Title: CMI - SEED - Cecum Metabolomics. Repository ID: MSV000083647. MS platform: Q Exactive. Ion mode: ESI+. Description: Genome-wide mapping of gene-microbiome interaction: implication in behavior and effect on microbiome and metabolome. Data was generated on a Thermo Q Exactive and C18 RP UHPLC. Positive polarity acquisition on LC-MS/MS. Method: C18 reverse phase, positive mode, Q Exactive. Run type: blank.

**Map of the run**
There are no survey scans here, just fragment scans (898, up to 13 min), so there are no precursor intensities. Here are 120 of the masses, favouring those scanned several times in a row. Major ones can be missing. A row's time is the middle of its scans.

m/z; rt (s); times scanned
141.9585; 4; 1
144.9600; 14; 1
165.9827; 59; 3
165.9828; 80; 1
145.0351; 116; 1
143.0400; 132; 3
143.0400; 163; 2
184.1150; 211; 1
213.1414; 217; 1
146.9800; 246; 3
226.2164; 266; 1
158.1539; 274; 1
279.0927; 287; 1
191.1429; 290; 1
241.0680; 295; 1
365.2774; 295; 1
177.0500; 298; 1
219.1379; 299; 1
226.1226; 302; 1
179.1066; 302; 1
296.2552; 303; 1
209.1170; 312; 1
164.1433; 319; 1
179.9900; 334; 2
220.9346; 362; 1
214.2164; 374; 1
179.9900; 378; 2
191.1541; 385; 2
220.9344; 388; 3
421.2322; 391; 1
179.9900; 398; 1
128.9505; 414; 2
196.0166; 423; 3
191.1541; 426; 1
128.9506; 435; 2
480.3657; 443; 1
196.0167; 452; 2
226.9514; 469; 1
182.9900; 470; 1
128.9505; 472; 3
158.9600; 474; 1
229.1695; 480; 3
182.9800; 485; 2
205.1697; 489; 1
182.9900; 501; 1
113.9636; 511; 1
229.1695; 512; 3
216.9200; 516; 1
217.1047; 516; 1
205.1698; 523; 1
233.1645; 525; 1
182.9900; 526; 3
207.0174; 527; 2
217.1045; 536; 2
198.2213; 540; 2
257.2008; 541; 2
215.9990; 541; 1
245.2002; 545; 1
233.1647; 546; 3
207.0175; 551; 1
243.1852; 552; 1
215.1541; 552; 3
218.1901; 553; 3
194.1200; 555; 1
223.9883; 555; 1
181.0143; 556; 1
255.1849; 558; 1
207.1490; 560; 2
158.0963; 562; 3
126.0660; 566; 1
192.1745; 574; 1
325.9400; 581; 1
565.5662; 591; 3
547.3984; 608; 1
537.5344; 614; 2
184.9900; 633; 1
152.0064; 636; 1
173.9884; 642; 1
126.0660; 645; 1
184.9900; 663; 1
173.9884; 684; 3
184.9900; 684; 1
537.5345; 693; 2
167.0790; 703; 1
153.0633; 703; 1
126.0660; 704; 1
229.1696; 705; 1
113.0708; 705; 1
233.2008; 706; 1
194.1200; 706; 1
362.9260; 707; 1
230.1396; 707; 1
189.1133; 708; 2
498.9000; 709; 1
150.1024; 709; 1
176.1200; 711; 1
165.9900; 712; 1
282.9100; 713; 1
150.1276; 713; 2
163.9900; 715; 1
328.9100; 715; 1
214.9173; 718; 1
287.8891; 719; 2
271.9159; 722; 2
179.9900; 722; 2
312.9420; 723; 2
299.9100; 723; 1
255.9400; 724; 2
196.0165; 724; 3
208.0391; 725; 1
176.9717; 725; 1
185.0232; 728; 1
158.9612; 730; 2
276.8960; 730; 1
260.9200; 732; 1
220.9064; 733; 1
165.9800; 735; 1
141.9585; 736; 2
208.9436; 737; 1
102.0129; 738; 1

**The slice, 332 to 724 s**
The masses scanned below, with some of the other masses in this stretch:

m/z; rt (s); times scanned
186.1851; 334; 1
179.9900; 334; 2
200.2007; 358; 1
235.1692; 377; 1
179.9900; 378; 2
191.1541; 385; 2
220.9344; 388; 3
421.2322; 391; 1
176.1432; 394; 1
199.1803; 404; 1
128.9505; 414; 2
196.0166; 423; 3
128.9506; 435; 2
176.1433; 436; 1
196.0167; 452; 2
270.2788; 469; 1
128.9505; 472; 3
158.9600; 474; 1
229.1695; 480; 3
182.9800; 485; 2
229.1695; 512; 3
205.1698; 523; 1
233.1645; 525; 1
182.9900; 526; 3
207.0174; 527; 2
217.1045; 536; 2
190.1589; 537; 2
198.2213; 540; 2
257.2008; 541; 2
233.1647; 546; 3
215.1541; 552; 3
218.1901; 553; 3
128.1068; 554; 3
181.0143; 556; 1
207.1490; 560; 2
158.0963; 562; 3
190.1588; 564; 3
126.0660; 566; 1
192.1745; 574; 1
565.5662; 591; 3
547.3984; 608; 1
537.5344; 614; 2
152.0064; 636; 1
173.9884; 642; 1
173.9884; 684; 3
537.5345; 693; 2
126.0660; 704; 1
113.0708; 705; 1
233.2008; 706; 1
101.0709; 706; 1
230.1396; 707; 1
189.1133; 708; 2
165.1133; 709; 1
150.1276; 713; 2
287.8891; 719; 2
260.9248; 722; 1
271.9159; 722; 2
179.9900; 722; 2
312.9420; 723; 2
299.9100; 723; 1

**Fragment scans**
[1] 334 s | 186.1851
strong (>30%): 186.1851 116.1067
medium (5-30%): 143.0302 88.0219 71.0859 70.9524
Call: C11H24NO+; most likely C11H23NO as [M+H]+. No structure assigned.
Peak formulas, by exact mass:
- 71.0859 C5H11+
- 116.1067 C6H14NO+ (C5H10 lost)
- 186.1851 C11H24NO+ (precursor)

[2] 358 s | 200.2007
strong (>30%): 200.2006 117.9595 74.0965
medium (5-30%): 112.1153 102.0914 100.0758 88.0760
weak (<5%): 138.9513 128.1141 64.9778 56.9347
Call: C12H26NO+; most likely C12H25NO as [M+H]+. No structure assigned. Likely class: Fatty Acyls.
Possible structures for C12H25NO [M+H]+ (probability):
- N,N-diethyloctanamide, CCCCCCCC(=O)N(CC)CC 9%
- Dodecanamide, CCCCCCCCCCCC(N)=O 7%
- not listed 84%
Peak formulas, by exact mass:
- 74.0965 C4H12N+
- 88.0760 C4H10NO+
- 100.0758 C5H10NO+
- 102.0914 C5H12NO+ (C7H14 lost)
- 200.2006 C12H26NO+ (precursor)

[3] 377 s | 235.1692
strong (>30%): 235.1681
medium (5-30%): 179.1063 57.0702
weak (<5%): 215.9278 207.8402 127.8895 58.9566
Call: C15H23O2+; most likely C15H22O2 as [M+H]+. No structure assigned.
Possible structures for C15H22O2 [M+H]+ (probability):
- 3,5-Ditert-butyl-4-hydroxybenzaldehyde, CC(C)(C)c1cc(C=O)cc(C(C)(C)C)c1O 45%
- 3,5-Di-tert-butylsalicylaldehyde, CC(C)(C)c1cc(C=O)c(O)c(C(C)(C)C)c1 8%
- 1-(4-butoxyphenyl)pentan-1-one, CCCCOc1ccc(C(=O)CCCC)cc1 4%
- not listed 43%
Peak formulas, by exact mass:
- 57.0702 C4H9+
- 179.1063 C11H15O2+ (C4H8 lost)
- 235.1681 C15H23O2+ (precursor)

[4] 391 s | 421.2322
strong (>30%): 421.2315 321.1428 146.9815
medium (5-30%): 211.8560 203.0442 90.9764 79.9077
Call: C18H39NaO7P+; most likely C18H39O7P as [M+Na]+. No structure assigned. Likely class: Organic phosphoric acids and derivatives.
Possible structures for C18H39O7P [M+Na]+ (probability):
- Tri(butoxyethyl)phosphate, CCCCOCCOP(=O)(OCCOCCCC)OCCOCCCC 17%
- not listed 83%
Peak formulas, by exact mass:
- 146.9815 C2H5NaO4P+
- 203.0442 C6H13NaO4P+
- 321.1428 C12H27NaO6P+
- 421.2315 C18H39NaO7P+ (precursor)

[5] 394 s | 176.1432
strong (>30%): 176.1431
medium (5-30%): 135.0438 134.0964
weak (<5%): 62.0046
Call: Ion formula C12H18N+; adduct and structure open.
Peak formulas, by exact mass:
- 134.0964 C9H12N+ (C3H6 lost)
- 176.1431 C12H18N+ (precursor)

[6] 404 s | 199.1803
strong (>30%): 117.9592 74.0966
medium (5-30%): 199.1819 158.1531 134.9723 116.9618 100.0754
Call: C11H23N2O+; most likely C11H22N2O as [M+H]+. No structure assigned. Likely class: Organic carbonic acids and derivatives.
Possible structures for C11H22N2O [M+H]+ (probability):
- 3-cyclohexyl-1,1-diethylurea, CCN(CC)C(=O)NC1CCCCC1 35%
- not listed 65%
Peak formulas, by exact mass:
- 74.0966 C4H12N+
- 100.0754 C5H10NO+ (C6H13N lost)
- 158.1531 C9H20NO+ (C2H3N lost)
- 199.1819 C11H23N2O+ (precursor)

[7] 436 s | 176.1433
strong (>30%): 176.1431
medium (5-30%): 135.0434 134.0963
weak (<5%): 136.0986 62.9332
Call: Ion formula C12H18N+; adduct and structure open.
Peak formulas, by exact mass:
- 134.0963 C9H12N+ (C3H6 lost)
- 176.1431 C12H18N+ (precursor)

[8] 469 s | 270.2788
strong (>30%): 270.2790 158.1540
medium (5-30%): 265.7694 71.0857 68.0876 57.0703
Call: C17H36NO+; most likely C17H35NO as [M+H]+. No structure assigned.
Possible structures for C17H35NO [M+H]+ (probability):
- N,N-bis(2-ethylhexyl)formamide, CCCCC(CC)CN(C=O)CC(CC)CCCC 28%
- N,N-dioctylformamide, CCCCCCCCN(C=O)CCCCCCCC 6%
- N-octylnonanamide, CCCCCCCCNC(=O)CCCCCCCC 4%
- not listed 62%
Peak formulas, by exact mass:
- 57.0703 C4H9+
- 71.0857 C5H11+
- 158.1540 C9H20NO+
- 270.2790 C17H36NO+ (precursor)

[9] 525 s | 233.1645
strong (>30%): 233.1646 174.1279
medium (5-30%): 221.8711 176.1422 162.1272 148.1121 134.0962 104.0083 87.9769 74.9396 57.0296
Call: Ion formula C14H21N2O+; adduct and structure open.
Peak formulas, by exact mass:
- 134.0962 C9H12N+ (C5H9NO lost)
- 148.1121 C10H14N+ (C4H7NO lost)
- 162.1272 C11H16N+ (C3H5NO lost)
- 174.1279 C12H16N+ (C2H5NO lost)
- 233.1646 C14H21N2O+ (precursor)

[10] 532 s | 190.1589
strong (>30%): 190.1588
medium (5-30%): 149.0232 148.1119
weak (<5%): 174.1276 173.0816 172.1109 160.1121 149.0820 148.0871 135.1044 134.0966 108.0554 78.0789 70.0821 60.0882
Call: Ion formula C13H20N+; adduct and structure open.
Possible structures for C13H19N [M+H]+ (probability):
- 3,3-dimethyl-6-propan-2-yl-1,2-dihydroindole, CC(C)c1ccc2c(c1)NCC2(C)C 4%
- 2-methyl-8-propan-2-yl-1,2,3,4-tetrahydroquinoline, CC1CCc2cccc(C(C)C)c2N1 4%
- 3,3-dimethyl-7-propan-2-yl-1,2-dihydroindole, CC(C)c1cccc2c1NCC2(C)C 4%
- not listed 88%
Peak formulas, by exact mass:
- 134.0966 C9H12N+ (C4H8 lost)
- 148.1119 C10H14N+ (C3H6 lost)
- 160.1121 C11H14N+ (C2H6 lost)
- 174.1276 C12H16N+ (CH4 lost)
- 190.1588 C13H20N+ (precursor)

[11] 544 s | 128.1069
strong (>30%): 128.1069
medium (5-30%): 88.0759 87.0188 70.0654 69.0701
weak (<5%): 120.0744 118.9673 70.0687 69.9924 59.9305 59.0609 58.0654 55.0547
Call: Ion formula C7H14NO+; adduct and structure open.
Possible structures for C7H13NO [M+H]+ (probability):
- 1-acetylpiperidine, CC(=O)N1CCCCC1 13%
- not listed 87%
Peak formulas, by exact mass:
- 55.0547 C4H7+ (C3H7NO lost)
- 58.0654 C3H8N+ (C4H6O lost)
- 69.0701 C5H9+ (C2H5NO lost)
- 70.0654 C4H8N+ (C3H6O lost)
- 88.0759 C4H10NO+ (C3H4 lost)
- 128.1069 C7H14NO+ (precursor)

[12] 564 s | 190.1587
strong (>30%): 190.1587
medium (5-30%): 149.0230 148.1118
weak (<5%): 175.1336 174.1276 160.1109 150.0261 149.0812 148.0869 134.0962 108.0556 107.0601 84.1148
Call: Ion formula C13H20N+; adduct and structure open.
Peak formulas, by exact mass:
- 134.0962 C9H12N+ (C4H8 lost)
- 148.1118 C10H14N+ (C3H6 lost)
- 174.1276 C12H16N+ (CH4 lost)
- 190.1587 C13H20N+ (precursor)

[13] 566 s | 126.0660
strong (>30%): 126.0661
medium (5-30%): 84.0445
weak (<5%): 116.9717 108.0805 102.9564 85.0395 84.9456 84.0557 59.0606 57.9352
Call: C5H8N3O+; most likely C5H7N3O as [M+H]+. No structure assigned.
Possible structures for C5H7N3O [M+H]+ (probability):
- 2-amino-4-hydroxy-6-methylpyrimidine, Cc1cc(O)nc(N)n1 48%
- not listed 52%
Peak formulas, by exact mass:
- 59.0606 C2H7N2+ (C3HNO lost)
- 84.0445 C4H6NO+ (CH2N2 lost)
- 84.0557 C3H6N3+ (C2H2O lost)
- 85.0395 C3H5N2O+ (C2H3N lost)
- 126.0661 C5H8N3O+ (precursor)

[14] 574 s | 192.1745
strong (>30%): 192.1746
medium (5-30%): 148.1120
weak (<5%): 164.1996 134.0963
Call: Ion formula C13H22N+; adduct and structure open.
Peak formulas, by exact mass:
- 134.0963 C9H12N+ (C4H10 lost)
- 148.1120 C10H14N+ (C3H8 lost)
- 192.1746 C13H22N+ (precursor)

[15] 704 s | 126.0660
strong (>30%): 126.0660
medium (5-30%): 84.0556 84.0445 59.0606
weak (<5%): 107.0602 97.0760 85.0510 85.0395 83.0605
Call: C5H8N3O+; most likely C5H7N3O as [M+H]+. No structure assigned.
Peak formulas, by exact mass:
- 59.0606 C2H7N2+ (C3HNO lost)
- 83.0605 C4H7N2+ (HNCO lost)
- 84.0445 C4H6NO+ (CH2N2 lost)
- 84.0556 C3H6N3+ (C2H2O lost)
- 85.0395 C3H5N2O+ (C2H3N lost)
- 126.0660 C5H8N3O+ (precursor)

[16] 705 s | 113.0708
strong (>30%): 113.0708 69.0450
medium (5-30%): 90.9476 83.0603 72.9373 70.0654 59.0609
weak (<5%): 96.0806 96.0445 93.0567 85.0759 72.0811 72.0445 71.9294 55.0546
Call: C5H9N2O+; most likely C5H8N2O as [M+H]+. No structure assigned.
Possible structures for C5H8N2O [M+H]+ (probability):
- OCCn1ccnc1 18%
- not listed 82%
Peak formulas, by exact mass:
- 59.0609 C2H7N2+ (C3H2O lost)
- 69.0450 C3H5N2+ (C2H4O lost)
- 70.0654 C4H8N+ (HNCO lost)
- 72.0445 C3H6NO+ (C2H3N lost)
- 83.0603 C4H7N2+ (CH2O lost)
- 96.0445 C5H6NO+ (NH3 lost)
- 113.0708 C5H9N2O+ (precursor)

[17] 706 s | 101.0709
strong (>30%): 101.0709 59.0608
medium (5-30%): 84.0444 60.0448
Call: C4H9N2O+; most likely C4H8N2O as [M+H]+. No structure assigned. Likely class: Carboxylic acids and derivatives.
Peak formulas, by exact mass:
- 59.0608 C2H7N2+ (C2H2O lost)
- 60.0448 C2H6NO+ (C2H3N lost)
- 84.0444 C4H6NO+ (NH3 lost)
- 101.0709 C4H9N2O+ (precursor)

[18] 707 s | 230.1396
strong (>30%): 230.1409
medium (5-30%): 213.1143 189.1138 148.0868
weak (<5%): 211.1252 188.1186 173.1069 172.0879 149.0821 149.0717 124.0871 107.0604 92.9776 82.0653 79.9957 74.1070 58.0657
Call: Ion formula C12H16N5+; adduct and structure open. Likely class: Diazines.
Peak formulas, by exact mass:
- 58.0657 C3H8N+
- 82.0653 C5H8N+
- 107.0604 C6H7N2+
- 124.0871 C6H10N3+
- 148.0868 C8H10N3+ (C4H6N2 lost)
- 149.0821 C7H9N4+ (C5H7N lost)
- 173.1069 C11H13N2+ (CH3N3 lost)
- 188.1186 C11H14N3+ (CH2N2 lost)
- 189.1138 C10H13N4+ (C2H3N lost)
- 213.1143 C12H13N4+ (NH3 lost)
- 230.1409 C12H16N5+ (precursor)

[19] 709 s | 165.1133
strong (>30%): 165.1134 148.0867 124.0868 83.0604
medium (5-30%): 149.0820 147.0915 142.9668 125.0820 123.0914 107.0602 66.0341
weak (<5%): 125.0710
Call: Ion formula C8H13N4+; adduct and structure open.
Peak formulas, by exact mass:
- 66.0341 C4H4N+ (C4H9N3 lost)
- 83.0604 C4H7N2+ (C4H6N2 lost)
- 107.0602 C6H7N2+ (C2H6N2 lost)
- 123.0914 C7H11N2+ (CH2N2 lost)
- 124.0868 C6H10N3+ (C2H3N lost)
- 125.0820 C5H9N4+ (C3H4 lost)
- 148.0867 C8H10N3+ (NH3 lost)
- 149.0820 C7H9N4+ (CH4 lost)
- 165.1134 C8H13N4+ (precursor)

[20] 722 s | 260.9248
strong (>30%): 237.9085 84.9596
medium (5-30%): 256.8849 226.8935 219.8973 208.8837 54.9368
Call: Reads as inorganic or metal-containing ion.

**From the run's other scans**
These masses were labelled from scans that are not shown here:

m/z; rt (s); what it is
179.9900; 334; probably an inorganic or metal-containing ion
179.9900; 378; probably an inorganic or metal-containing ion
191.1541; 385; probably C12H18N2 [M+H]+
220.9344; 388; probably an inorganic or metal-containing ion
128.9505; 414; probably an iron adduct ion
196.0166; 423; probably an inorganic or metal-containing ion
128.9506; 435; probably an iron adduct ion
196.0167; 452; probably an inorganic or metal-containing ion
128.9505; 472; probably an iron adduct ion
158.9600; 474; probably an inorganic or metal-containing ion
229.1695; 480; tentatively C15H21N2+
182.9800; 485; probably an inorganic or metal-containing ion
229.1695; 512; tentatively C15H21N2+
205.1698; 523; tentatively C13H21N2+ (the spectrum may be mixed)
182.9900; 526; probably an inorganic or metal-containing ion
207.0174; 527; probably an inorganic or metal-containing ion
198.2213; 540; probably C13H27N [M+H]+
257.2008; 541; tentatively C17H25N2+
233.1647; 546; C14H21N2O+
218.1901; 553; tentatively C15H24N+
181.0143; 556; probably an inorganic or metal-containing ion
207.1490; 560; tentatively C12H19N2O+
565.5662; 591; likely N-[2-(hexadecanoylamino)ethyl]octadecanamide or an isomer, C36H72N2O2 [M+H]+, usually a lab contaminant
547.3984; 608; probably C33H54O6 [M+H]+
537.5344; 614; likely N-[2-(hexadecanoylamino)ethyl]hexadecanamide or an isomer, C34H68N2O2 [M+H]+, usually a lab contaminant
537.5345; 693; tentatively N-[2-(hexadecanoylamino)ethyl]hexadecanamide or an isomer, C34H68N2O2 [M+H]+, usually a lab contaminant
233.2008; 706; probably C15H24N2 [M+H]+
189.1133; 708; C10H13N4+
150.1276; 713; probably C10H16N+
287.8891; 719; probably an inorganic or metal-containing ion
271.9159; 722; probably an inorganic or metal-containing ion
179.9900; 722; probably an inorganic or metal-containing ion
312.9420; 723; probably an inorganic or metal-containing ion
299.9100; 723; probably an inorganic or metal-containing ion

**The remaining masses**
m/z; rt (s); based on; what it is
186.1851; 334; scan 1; probably C11H23NO [M+H]+
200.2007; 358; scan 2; probably C12H25NO [M+H]+
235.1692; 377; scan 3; probably C15H22O2 [M+H]+
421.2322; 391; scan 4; probably C18H39O7P [M+Na]+
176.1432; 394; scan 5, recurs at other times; C12H18N+ (perhaps background, or a peak's tail)
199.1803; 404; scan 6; probably C11H22N2O [M+H]+
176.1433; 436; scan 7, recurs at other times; C12H18N+ (perhaps background, or a peak's tail)
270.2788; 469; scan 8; probably C17H35NO [M+H]+
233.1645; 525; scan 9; C14H21N2O+
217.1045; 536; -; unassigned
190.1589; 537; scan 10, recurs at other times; C13H20N+ (perhaps background, or a peak's tail)
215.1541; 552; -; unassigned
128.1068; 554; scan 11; C7H14NO+
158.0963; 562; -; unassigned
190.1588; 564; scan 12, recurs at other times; C13H20N+ (perhaps background, or a peak's tail)
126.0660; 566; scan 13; probably C5H7N3O [M+H]+
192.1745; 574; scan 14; C13H22N+
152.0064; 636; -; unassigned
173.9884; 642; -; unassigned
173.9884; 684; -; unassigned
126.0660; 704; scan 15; probably C5H7N3O [M+H]+
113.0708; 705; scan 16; probably C5H8N2O [M+H]+
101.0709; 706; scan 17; probably C4H8N2O [M+H]+
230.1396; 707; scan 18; C12H16N5+
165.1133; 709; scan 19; C8H13N4+
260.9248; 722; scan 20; probably an inorganic or metal-containing ion